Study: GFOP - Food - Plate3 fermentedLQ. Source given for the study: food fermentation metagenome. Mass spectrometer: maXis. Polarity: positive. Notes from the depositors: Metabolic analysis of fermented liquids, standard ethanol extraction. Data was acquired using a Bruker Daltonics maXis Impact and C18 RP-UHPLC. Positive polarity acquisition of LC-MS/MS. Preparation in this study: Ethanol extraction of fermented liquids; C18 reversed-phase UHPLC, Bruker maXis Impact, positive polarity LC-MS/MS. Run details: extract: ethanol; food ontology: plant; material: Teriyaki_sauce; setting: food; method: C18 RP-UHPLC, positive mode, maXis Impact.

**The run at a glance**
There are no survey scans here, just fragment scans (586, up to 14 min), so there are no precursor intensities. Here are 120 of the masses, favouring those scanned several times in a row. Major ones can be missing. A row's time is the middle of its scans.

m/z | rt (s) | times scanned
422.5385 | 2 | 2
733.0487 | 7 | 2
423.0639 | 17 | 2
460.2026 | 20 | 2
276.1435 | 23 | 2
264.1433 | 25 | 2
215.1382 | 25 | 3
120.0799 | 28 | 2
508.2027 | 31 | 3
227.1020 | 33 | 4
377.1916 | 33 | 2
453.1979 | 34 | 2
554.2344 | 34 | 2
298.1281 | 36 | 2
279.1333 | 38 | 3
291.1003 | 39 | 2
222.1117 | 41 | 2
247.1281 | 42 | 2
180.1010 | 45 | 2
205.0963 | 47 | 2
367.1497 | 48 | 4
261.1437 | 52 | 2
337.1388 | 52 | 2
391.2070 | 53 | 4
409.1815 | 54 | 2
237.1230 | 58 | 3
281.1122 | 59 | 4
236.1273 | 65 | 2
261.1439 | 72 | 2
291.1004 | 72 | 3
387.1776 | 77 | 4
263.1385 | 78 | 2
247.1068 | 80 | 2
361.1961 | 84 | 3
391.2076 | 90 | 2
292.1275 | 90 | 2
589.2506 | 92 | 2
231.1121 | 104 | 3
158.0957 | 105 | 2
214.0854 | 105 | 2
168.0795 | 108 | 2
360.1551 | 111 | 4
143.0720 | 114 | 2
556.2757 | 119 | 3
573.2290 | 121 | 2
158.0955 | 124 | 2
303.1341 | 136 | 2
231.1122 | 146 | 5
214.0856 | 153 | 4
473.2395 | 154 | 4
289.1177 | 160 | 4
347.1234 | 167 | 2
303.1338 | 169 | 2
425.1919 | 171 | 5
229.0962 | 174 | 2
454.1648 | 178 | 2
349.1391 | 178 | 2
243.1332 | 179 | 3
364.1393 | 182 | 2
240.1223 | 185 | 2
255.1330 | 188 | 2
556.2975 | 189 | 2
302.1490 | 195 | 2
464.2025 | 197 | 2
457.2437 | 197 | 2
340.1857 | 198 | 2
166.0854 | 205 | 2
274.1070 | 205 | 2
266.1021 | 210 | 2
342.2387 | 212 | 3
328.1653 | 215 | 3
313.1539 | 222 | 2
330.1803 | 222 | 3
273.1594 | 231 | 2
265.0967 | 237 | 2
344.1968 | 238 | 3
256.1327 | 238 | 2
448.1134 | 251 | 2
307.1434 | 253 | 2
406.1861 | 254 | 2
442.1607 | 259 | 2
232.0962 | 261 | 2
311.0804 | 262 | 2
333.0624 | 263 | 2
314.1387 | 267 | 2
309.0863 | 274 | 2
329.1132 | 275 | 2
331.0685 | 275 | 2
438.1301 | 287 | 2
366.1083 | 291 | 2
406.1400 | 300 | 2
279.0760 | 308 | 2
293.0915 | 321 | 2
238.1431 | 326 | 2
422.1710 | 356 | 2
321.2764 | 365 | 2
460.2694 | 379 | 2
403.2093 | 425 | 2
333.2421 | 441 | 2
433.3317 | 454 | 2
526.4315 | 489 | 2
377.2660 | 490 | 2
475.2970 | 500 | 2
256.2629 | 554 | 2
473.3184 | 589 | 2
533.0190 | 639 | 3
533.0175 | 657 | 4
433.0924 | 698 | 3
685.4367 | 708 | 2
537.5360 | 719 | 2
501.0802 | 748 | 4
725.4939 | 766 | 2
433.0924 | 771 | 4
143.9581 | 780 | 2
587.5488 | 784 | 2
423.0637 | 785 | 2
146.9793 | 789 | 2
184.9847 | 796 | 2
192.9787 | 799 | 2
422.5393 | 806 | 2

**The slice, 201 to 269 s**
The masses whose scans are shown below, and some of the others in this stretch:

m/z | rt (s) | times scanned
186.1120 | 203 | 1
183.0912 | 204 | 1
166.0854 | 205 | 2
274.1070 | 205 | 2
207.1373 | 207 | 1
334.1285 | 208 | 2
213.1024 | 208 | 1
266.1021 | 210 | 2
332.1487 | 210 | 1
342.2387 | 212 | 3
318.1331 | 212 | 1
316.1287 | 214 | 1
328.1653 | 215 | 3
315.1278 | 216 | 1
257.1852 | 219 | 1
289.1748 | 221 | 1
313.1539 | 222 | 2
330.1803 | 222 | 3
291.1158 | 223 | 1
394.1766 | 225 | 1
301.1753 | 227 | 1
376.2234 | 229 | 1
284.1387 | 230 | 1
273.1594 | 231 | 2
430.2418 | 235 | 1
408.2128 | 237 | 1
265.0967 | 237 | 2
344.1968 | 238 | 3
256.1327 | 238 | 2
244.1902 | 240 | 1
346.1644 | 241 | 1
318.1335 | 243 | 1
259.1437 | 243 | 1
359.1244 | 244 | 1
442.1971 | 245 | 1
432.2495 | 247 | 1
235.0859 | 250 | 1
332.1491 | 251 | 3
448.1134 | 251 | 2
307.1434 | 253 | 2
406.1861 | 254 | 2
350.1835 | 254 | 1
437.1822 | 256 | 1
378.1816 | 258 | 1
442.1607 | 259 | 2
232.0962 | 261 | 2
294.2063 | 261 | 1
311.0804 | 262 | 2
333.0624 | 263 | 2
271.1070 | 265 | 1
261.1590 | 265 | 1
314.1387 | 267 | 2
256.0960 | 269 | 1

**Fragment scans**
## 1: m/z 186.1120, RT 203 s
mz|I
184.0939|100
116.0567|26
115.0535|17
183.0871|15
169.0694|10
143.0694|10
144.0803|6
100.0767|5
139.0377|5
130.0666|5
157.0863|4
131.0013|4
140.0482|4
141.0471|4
Ion formula C9H16NO3+; adduct and structure open. This scan alone may not settle the call. Some main peaks are unassigned, so the spectrum may be mixed.

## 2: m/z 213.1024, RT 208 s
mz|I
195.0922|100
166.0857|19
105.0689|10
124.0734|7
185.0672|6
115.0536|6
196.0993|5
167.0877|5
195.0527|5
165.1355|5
Ion formula probably C13H13N2O+. This spectrum alone may not be enough to confirm it.

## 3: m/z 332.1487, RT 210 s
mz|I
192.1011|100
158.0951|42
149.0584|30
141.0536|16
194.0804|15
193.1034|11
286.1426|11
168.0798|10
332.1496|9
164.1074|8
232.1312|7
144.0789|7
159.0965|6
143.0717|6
Ion C18H22NO5+, likely [M+H]+ of C18H21NO5; structure open.
Peak assignments: 141.0536 = C7H9O3+; 149.0584 = C9H9O2+; 158.0951 = C11H12N+; 168.0798 = C12H10N+; 192.1011 = C11H14NO2+; 194.0804 = C10H12NO3+; 232.1312 = C14H18NO2+; 286.1426 = C17H20NO3+ (loss of CH2O2); 332.1496 = C18H22NO5+ (precursor)

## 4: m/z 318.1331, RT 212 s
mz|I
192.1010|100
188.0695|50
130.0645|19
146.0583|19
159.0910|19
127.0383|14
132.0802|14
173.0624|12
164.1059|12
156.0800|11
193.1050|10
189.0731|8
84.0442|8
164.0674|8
Ion C17H20NO5+, likely [M+H]+ of C17H19NO5; structure open.
Peak assignments: 84.0442 = C4H6NO+; 127.0383 = C6H7O3+; 130.0645 = C9H8N+; 132.0802 = C9H10N+; 146.0583 = C9H8NO+; 156.0800 = C11H10N+; 164.1059 = C10H14NO+; 188.0695 = C11H10NO2+; 192.1010 = C11H14NO2+

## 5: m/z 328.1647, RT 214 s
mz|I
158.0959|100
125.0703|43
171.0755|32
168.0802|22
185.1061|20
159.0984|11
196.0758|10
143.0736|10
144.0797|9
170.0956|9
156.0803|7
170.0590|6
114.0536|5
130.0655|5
Ion C18H22N3O3+, likely [M+H]+ of C18H21N3O3; structure open. Class: Harmala alkaloids.
Ranked candidates for C18H21N3O3 [M+H]+: CC1NC(C(=O)N2CCCC2C(=O)O)Cc2c1[nH]c1ccccc21 (in silico) (0.17); not listed (0.83)
Peak assignments: 114.0536 = C5H8NO2+; 125.0703 = C6H9N2O+; 144.0797 = C10H10N+; 156.0803 = C11H10N+; 158.0959 = C11H12N+; 168.0802 = C12H10N+; 170.0590 = C11H8NO+; 170.0956 = C12H12N+; 171.0755 = C7H11N2O3+; 185.1061 = C12H13N2+

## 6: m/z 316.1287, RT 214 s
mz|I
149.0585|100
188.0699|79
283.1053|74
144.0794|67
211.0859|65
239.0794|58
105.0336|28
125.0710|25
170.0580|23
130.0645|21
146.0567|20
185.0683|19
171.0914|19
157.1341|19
Formula only (level 4): C16H17N3O4, [M+H]+.
Peak assignments: 105.0336 = C7H5O+; 125.0710 = C6H9N2O+; 130.0645 = C9H8N+; 144.0794 = C10H10N+; 149.0585 = C9H9O2+; 171.0914 = C11H11N2+; 185.0683 = C8H11NO4+•; 188.0699 = C11H10NO2+; 211.0859 = C13H11N2O+; 239.0794 = C14H11N2O2+ (loss of C2H7NO2)

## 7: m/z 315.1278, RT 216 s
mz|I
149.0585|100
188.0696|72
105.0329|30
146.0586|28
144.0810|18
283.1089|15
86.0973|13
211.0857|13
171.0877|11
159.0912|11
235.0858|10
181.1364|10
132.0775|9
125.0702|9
By mass alone: 159.0912 C10H11N2+, 125.0702 C6H9N2O+. No formula scored well. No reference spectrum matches.

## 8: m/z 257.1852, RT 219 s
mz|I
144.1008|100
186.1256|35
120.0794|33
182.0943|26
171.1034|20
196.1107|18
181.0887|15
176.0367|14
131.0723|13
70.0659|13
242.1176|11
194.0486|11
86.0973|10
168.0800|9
Ion C13H25N2O3+, likely [M+H]+ of C13H24N2O3; structure open. Class: Carboxylic acids and derivatives. This scan alone may not settle the call.
Ranked candidates for C13H24N2O3 [M+H]+: CCOC(=O)C1CCCN1C(=O)C(N)C(C)CC (0.07); CCOC(=O)C1CCCN1C(=O)C(N)CC(C)C (in silico) (0.06); not listed (0.87)
Peak assignments: 120.0794 = C8H10N+; 131.0723 = C9H9N+•; 144.1008 = C7H14NO2+; 171.1034 = C12H13N+•

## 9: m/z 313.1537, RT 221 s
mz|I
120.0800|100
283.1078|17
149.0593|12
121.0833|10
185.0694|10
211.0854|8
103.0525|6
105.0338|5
[M+H]+ of C18H20N2O3; a weak lead is Phe-Phe, NC(Cc1ccccc1)C(=O)NC(Cc1ccccc1)C(=O)O or something close to it. Class: Carboxylic acids and derivatives.
Peak assignments: 105.0338 = C7H5O+; 120.0800 = C8H10N+; 149.0593 = C9H9O2+; 185.0694 = C11H9N2O+; 211.0854 = C13H11N2O+

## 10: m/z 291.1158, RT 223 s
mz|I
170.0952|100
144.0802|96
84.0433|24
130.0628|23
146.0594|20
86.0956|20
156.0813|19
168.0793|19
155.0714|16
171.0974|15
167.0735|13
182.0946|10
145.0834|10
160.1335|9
Ion C15H19N2O2S+, likely [M+H]+ of C15H18N2O2S; structure open.
Ranked candidates for C15H18N2O2S [M+H]+: CSCCC1NC(C(=O)O)Cc2c1[nH]c1ccccc21 (in silico) (0.18); not listed (0.82)
Peak assignments: 84.0433 = C4H6NO+; 86.0956 = C5H12N+; 144.0802 = C10H10N+; 146.0594 = C9H8NO+; 155.0714 = C11H9N+•; 168.0793 = C12H10N+; 170.0952 = C12H12N+; 182.0946 = C13H12N+

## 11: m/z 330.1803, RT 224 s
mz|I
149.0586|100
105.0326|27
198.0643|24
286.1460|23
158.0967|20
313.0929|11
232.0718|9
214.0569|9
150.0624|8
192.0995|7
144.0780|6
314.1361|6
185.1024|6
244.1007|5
Appears at about the same time as scan 9, and the two masses fit one molecule, C18H20N2O3, as [M+H]+ there and [M+NH4]+ here. The ion is then C18H24N3O3+.
Peak assignments: 105.0326 = C7H5O+; 149.0586 = C9H9O2+; 198.0643 = C11H8N3O+

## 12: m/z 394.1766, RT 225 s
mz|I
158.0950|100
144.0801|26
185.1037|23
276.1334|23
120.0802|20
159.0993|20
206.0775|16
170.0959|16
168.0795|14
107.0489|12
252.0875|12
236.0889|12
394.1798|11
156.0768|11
By mass alone: 170.0959 C12H12N+, 158.0950 C11H12N+, 144.0801 C10H10N+, 120.0802 C8H10N+, 107.0489 C7H7O+. Possible markers: 120.0802 (phenylalanine immonium). No formula scored well. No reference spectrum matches.

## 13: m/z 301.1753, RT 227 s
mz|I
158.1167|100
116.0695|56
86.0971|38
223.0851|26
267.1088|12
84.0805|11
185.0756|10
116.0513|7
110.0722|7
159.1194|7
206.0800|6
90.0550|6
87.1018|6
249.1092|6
Ion C14H25N2O5+, likely [M+H]+ of C14H24N2O5; structure open. Class: Carboxylic acids and derivatives.
Peak assignments: 84.0805 = C5H10N+; 90.0550 = C3H8NO2+; 116.0695 = C5H10NO2+; 158.1167 = C8H16NO2+; 206.0800 = C11H12NO3+

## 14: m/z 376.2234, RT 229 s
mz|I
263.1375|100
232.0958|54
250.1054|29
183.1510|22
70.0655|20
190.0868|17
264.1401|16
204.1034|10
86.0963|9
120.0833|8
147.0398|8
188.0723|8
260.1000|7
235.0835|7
By mass alone: 86.0963 C5H12N+, 70.0655 C4H8N+. Possible markers: 70.0655 (proline immonium). No formula scored well. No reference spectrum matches.

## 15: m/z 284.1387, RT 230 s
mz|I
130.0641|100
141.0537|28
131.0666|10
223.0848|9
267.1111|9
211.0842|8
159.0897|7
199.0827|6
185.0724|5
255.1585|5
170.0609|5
Tentative formulas, best first: C16H18N3O2+ 0.86. The first would be C16H17N3O2 as [M+H]+. Assuming C16H18N3O2+: peaks explained: 267.1111 C16H15N2O2+, 223.0848 C14H11N2O+, 130.0641 C9H8N+. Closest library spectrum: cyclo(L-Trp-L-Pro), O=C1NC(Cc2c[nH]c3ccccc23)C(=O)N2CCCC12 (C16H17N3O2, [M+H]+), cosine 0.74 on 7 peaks; too weak to name it.

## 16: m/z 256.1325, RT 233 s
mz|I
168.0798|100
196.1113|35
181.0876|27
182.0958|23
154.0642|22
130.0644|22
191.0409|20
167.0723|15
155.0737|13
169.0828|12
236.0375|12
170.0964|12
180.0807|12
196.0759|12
Ion C16H18NO2+, likely [M+H]+ of C16H17NO2; structure open.
Ranked candidates: Prodolic acid, CCCC1(CC(=O)O)OCCc2c1[nH]c1ccccc21 as [M+H-H2O]+ (0.08); 3-[7-(3-methylbut-2-enyl)-1H-indol-3-yl]prop-2-enoic acid, CC(C)=CCc1cccc2c(C=CC(=O)O)c[nH]c12 as [M+H]+ (0.03); not listed (0.89)
Peak assignments: 130.0644 = C9H8N+; 154.0642 = C11H8N+; 167.0723 = C12H9N+•; 168.0798 = C12H10N+ (loss of C4H8O2); 170.0964 = C12H12N+ (loss of C4H6O2); 180.0807 = C13H10N+ (loss of C3H8O2); 181.0876 = C13H11N+•; 182.0958 = C13H12N+ (loss of C3H6O2); 196.1113 = C14H14N+ (loss of C2H4O2)

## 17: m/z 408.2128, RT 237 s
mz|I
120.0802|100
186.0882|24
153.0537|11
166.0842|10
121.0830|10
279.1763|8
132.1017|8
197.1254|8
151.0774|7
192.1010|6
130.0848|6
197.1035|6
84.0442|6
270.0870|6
Ion C20H30N3O6+, likely [M+H]+ of C20H29N3O6; structure open.
Ranked candidates for C20H29N3O6 [M+H]+: Glu-Phe-Leu, CC(C)CC(NC(=O)C(Cc1ccccc1)NC(=O)C(N)CCC(=O)O)C(=O)O (0.14); Phe-Glu-Leu, CC(C)CC(NC(=O)C(CCC(=O)O)NC(=O)C(N)Cc1ccccc1)C(=O)O (0.13); Phe-Leu-Glu, CC(C)CC(NC(=O)C(N)Cc1ccccc1)C(=O)NC(CCC(=O)O)C(=O)O (0.10); Phe-Glu-Ile, CCC(C)C(NC(=O)C(CCC(=O)O)NC(=O)C(N)Cc1ccccc1)C(=O)O (0.05); CC(C)CC(NC(=O)C(Cc1ccccc1)NC(=O)CCC(N)C(=O)O)C(=O)O (in silico) (0.04); not listed (0.54)
Peak assignments: 84.0442 = C4H6NO+; 120.0802 = C8H10N+; 130.0848 = C6H12NO2+; 132.1017 = C6H14NO2+; 153.0537 = C8H9O3+; 192.1010 = C11H14NO2+

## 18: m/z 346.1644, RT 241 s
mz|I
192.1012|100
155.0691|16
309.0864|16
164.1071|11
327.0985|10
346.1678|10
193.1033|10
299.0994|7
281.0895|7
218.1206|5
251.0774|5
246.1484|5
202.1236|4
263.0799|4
Tentatively COc1cccc(OC)c1OCCNCC1COc2ccccc2O1 (C19H23NO5, [M+H]+).
Ranked candidates for C19H23NO5 [M+H]+: COc1cccc(OC)c1OCCNCC1COc2ccccc2O1 (0.56); not listed (0.44)
Peak assignments: 155.0691 = C8H11O3+; 192.1012 = C11H14NO2+; 246.1484 = C15H20NO2+

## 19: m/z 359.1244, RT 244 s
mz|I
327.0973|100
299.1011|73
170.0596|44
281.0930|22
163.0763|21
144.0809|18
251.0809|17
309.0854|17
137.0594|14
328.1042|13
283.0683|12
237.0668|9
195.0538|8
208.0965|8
Ion C18H19N2O6+, likely [M+H]+ of C18H18N2O6; structure open.
Peak assignments: 137.0594 = C8H9O2+; 144.0809 = C10H10N+; 170.0596 = C11H8NO+; 195.0538 = C12H7N2O+; 208.0965 = C11H14NO3+; 251.0809 = C15H11N2O2+; 299.1011 = C16H15N2O4+ (loss of C2H4O2); 309.0854 = C17H13N2O4+; 327.0973 = C17H15N2O5+ (loss of CH4O); 328.1042 = C17H16N2O5+•

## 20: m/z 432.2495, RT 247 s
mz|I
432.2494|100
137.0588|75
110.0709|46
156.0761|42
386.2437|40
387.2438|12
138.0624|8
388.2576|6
Ion C23H34N3O5+, likely [M+H]+ of C23H33N3O5; structure open.
Ranked candidates for C23H33N3O5 [M+H]+: COc1cc(CCCCCCCCCC(=O)NC(Cc2cnc[nH]2)C(=O)O)ccc1O (in silico) (0.06); O=C(CCCCCCCCCCc1ccc(O)c(O)c1)NC(Cc1cnc[nH]1)C(=O)O (in silico) (0.03); CCCCCC(CC(=O)CCc1ccc(O)c(OC)c1)n1cnc(CC(N)C(=O)O)c1 (in silico) (0.03); not listed (0.88)
Peak assignments: 110.0709 = C5H8N3+; 137.0588 = C8H9O2+; 156.0761 = C6H10N3O2+; 386.2437 = C22H32N3O3+ (loss of CH2O2); 388.2576 = C22H34N3O3+ (loss of CO2); 432.2494 = C23H34N3O5+ (precursor)

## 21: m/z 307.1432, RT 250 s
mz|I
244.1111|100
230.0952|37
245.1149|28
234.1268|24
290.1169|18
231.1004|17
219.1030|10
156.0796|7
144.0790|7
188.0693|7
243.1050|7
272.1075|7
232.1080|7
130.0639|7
Tentatively O=C(O)C1Cc2c([nH]c3ccccc23)C(Cc2ccccc2)N1 (C19H18N2O2, [M+H]+).
Ranked candidates for C19H18N2O2 [M+H]+: O=C(O)C1Cc2c([nH]c3ccccc23)C(Cc2ccccc2)N1 (0.68); not listed (0.32)
Peak assignments: 130.0639 = C9H8N+; 156.0796 = C11H10N+; 188.0693 = C11H10NO2+; 230.0952 = C17H12N+ (loss of C2H7NO2); 234.1268 = C17H16N+ (loss of C2H3NO2); 244.1111 = C18H14N+ (loss of CH5NO2); 290.1169 = C19H16NO2+ (loss of NH3)

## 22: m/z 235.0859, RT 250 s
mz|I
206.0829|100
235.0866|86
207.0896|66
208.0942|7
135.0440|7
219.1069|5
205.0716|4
Ion C15H11N2O+, likely [M+H]+ of C15H10N2O; structure open.
Peak assignments: 206.0829 = C14H10N2+•; 207.0896 = C14H11N2+ (loss of CO); 235.0866 = C15H11N2O+ (precursor)

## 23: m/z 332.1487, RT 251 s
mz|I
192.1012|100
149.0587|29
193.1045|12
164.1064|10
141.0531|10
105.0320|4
Ion C18H22NO5+, likely [M+H]+ of C18H21NO5; structure open.
Peak assignments: 105.0320 = C7H5O+; 141.0531 = C7H9O3+; 149.0587 = C9H9O2+; 164.1064 = C10H14NO+; 192.1012 = C11H14NO2+

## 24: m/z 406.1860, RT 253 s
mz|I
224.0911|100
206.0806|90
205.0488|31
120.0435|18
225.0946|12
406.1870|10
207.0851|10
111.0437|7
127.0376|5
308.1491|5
Ion formula C21H28NO7+; adduct and structure open.
Peak assignments: 111.0437 = C6H7O2+; 120.0435 = C7H6NO+; 127.0376 = C6H7O3+; 205.0488 = C11H9O4+; 206.0806 = C11H12NO3+; 224.0911 = C11H14NO4+; 308.1491 = C16H22NO5+ (loss of C5H6O2); 406.1870 = C21H28NO7+ (precursor)

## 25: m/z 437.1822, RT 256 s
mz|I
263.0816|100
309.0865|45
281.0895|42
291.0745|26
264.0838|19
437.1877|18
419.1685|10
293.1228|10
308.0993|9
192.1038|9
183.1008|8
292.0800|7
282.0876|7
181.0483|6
Ion formula C23H25N4O5+; adduct and structure open.

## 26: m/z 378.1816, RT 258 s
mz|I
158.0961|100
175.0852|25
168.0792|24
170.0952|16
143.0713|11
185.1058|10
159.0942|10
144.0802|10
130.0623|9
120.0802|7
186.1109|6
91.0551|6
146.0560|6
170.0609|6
Ion C22H24N3O3+, likely [M+H]+ of C22H23N3O3; structure open. Class: Carboxylic acids and derivatives.
Ranked candidates for C22H23N3O3 [M+H]+: CC1NC(C(=O)NC(Cc2ccccc2)C(=O)O)Cc2c1[nH]c1ccccc21 (in silico) (0.18); not listed (0.82)
Peak assignments: 120.0802 = C8H10N+; 143.0713 = C10H9N+•; 144.0802 = C10H10N+; 146.0560 = C4H8N3O3+; 158.0961 = C11H12N+; 168.0792 = C12H10N+; 170.0952 = C12H12N+; 175.0852 = C10H11N2O+; 185.1058 = C12H13N2+; 186.1109 = C9H16NO3+

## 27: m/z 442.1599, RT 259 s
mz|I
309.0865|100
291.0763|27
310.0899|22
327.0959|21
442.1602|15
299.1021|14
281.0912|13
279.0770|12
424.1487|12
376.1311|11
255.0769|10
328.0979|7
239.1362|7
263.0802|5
Ion C22H24N3O7+, likely [M+H]+ of C22H23N3O7; structure open. Class: Harmala alkaloids.
Ranked candidates for C22H23N3O7 [M+H]+: O=C(CC(O)C(O)CO)c1nc(C(=O)N2CCCC2C(=O)O)cc2c1[nH]c1ccccc12 (in silico) (0.17); not listed (0.83)
Peak assignments: 263.0802 = C16H11N2O2+; 281.0912 = C16H13N2O3+; 299.1021 = C16H15N2O4+; 309.0865 = C17H13N2O4+; 327.0959 = C17H15N2O5+; 424.1487 = C22H22N3O6+ (loss of H2O); 442.1602 = C22H24N3O7+ (precursor)

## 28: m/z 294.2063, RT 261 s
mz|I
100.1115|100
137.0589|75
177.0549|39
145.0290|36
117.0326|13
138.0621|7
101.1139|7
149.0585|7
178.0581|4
Ion formula C17H28NO3+; adduct and structure open. Class: Phenols.
Peak assignments: 100.1115 = C6H14N+; 117.0326 = C8H5O+; 137.0589 = C8H9O2+; 149.0585 = C9H9O2+

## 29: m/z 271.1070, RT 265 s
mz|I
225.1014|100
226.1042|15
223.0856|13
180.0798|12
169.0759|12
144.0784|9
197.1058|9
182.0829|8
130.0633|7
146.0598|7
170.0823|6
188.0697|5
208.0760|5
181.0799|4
Ion C15H15N2O3+, likely [M+H]+ of C15H14N2O3; structure open. Class: Indoles and derivatives.
Ranked candidates for C15H14N2O3 [M+H]+: Cuscutamine, O=C(O)C1Cc2c([nH]c3ccccc23)C2CCC(=O)N12 (0.33); O=C(O)C1c2[nH]c3ccccc3c2C2CCCN1C2=O (0.06); not listed (0.61)
Peak assignments: 146.0598 = C9H8NO+; 169.0759 = C11H9N2+; 180.0798 = C13H10N+ (loss of C2H5NO3); 188.0697 = C11H10NO2+ (loss of C4H5NO); 197.1058 = C13H13N2+ (loss of C2H2O3); 223.0856 = C14H11N2O+ (loss of CH4O2); 225.1014 = C14H13N2O+ (loss of CH2O2)

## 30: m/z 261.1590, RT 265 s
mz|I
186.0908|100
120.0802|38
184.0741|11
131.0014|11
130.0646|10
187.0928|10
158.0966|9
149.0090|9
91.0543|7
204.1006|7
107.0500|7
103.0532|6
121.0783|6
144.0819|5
Ion C15H21N2O2+, likely [M+H]+ of C15H20N2O2; structure open.
Peak assignments: 91.0543 = C7H7+; 103.0532 = C8H7+; 120.0802 = C8H10N+; 130.0646 = C9H8N+; 158.0966 = C11H12N+; 186.0908 = C12H12NO+ (loss of C3H9NO); 204.1006 = C12H14NO2+ (loss of C3H7N)

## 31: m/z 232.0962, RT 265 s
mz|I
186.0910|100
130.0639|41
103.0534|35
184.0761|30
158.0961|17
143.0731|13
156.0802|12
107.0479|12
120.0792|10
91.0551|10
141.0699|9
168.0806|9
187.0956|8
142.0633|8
Ion C13H14NO3+, likely [M+H]+ of C13H13NO3; structure open. Class: Carboxylic acids and derivatives.
Ranked candidates for C13H13NO3 [M+H]+: 2-(furan-2-ylamino)-3-phenylpropanoic acid, O=C(O)C(Cc1ccccc1)Nc1ccco1 (0.14); O=C(O)C(Cc1ccccc1)N1CC=CC1=O (in silico) (0.14); 2-(but-3-ynoylamino)-3-phenylpropanoic acid, C#CCC(=O)NC(Cc1ccccc1)C(=O)O (0.03); not listed (0.69)
Peak assignments: 103.0534 = C8H7+; 107.0479 = C7H7O+; 120.0792 = C8H10N+; 130.0639 = C9H8N+; 141.0699 = C11H9+ (loss of C2H5NO3); 143.0731 = C10H9N+•; 156.0802 = C11H10N+ (loss of C2H4O3); 158.0961 = C11H12N+ (loss of C2H2O3); 168.0806 = C12H10N+ (loss of CH2O2 + H2O); 186.0910 = C12H12NO+ (loss of CH2O2)

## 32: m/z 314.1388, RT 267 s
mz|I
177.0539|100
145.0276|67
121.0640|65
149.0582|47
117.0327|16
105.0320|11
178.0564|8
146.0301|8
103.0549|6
Putatively feruloyltyramine (C18H19NO4, [M+H]+): COc1cc(C=CC(=O)NCCc2ccc(O)cc2)ccc1O. Compound class: Phenols.
Peak assignments: 117.0327 = C8H5O+; 121.0640 = C8H9O+ from *CCc1ccc(O)cc1; 145.0276 = C9H5O2+; 149.0582 = C9H9O2+ from *C=Cc1ccc(O)c(OC)c1; 177.0539 = C10H9O3+ feruloyl acylium

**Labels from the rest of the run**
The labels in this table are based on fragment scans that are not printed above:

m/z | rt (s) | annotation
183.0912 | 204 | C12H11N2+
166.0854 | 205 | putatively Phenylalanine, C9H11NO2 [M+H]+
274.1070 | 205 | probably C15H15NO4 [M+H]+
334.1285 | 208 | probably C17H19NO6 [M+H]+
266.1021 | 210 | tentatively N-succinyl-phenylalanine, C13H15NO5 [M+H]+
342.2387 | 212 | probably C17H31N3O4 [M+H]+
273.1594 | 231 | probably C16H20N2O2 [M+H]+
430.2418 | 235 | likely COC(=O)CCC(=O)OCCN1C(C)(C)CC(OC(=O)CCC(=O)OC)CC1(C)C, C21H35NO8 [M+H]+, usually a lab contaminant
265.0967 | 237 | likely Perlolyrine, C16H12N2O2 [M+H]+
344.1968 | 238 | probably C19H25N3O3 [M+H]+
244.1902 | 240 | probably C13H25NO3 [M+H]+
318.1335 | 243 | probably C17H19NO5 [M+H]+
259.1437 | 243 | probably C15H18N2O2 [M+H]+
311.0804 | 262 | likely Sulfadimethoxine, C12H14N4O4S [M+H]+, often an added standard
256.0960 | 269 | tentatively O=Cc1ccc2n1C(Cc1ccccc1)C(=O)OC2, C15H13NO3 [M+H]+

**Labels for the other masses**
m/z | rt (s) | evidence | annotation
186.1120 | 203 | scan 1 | probably C9H16NO3+ (the spectrum may be mixed)
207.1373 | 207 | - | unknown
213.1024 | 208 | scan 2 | tentatively C13H13N2O+
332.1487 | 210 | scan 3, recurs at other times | probably C18H21NO5 [M+H]+ (perhaps background, or a peak's tail)
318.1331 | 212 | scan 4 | probably C17H19NO5 [M+H]+
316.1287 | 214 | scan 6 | probably C16H17N3O4 [M+H]+
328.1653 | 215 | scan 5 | probably C18H21N3O3 [M+H]+
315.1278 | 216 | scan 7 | unknown
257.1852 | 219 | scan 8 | probably C13H24N2O3 [M+H]+
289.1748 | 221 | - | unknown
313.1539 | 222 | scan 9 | tentatively Phe-Phe or an isomer, C18H20N2O3 [M+H]+
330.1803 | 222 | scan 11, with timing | probably [M+NH4]+ of the molecule that gives 313.1539 (tentatively Phe-Phe or an isomer)
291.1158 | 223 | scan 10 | probably C15H18N2O2S [M+H]+
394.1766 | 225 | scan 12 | unknown
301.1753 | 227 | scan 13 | probably C14H24N2O5 [M+H]+
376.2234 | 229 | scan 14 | unknown
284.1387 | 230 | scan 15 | unknown
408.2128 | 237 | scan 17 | probably C20H29N3O6 [M+H]+
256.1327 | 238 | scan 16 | probably C16H17NO2 [M+H]+
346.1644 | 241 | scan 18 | tentatively COc1cccc(OC)c1OCCNCC1COc2ccccc2O1, C19H23NO5 [M+H]+
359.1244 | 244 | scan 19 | probably C18H18N2O6 [M+H]+
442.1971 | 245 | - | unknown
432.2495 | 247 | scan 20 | probably C23H33N3O5 [M+H]+
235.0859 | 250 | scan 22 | probably C15H10N2O [M+H]+
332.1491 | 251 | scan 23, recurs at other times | probably C18H21NO5 [M+H]+ (perhaps background, or a peak's tail)
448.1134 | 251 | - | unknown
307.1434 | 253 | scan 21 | tentatively O=C(O)C1Cc2c([nH]c3ccccc23)C(Cc2ccccc2)N1, C19H18N2O2 [M+H]+
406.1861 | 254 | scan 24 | C21H28NO7+
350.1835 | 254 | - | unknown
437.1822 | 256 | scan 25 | probably C23H25N4O5+
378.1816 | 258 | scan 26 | probably C22H23N3O3 [M+H]+
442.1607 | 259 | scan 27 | probably C22H23N3O7 [M+H]+
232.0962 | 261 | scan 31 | probably C13H13NO3 [M+H]+
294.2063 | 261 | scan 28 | C17H28NO3+
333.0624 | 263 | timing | probably [M+Na]+ of the molecule that gives 311.0804 (likely Sulfadimethoxine), often an added standard
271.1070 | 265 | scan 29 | probably C15H14N2O3 [M+H]+
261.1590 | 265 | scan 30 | probably C15H20N2O2 [M+H]+
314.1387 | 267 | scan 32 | putatively feruloyltyramine, C18H19NO4 [M+H]+

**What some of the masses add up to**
- At 222 s, 2 masses probably come from one molecule, tentatively Phe-Phe or an isomer (C18H20N2O3): 313.1539 [M+H]+ and 330.1803 [M+NH4]+.
- At 262 s, 2 masses probably come from one molecule, likely Sulfadimethoxine (C12H14N4O4S), often an added standard: 311.0804 [M+H]+ and 333.0624 [M+Na]+.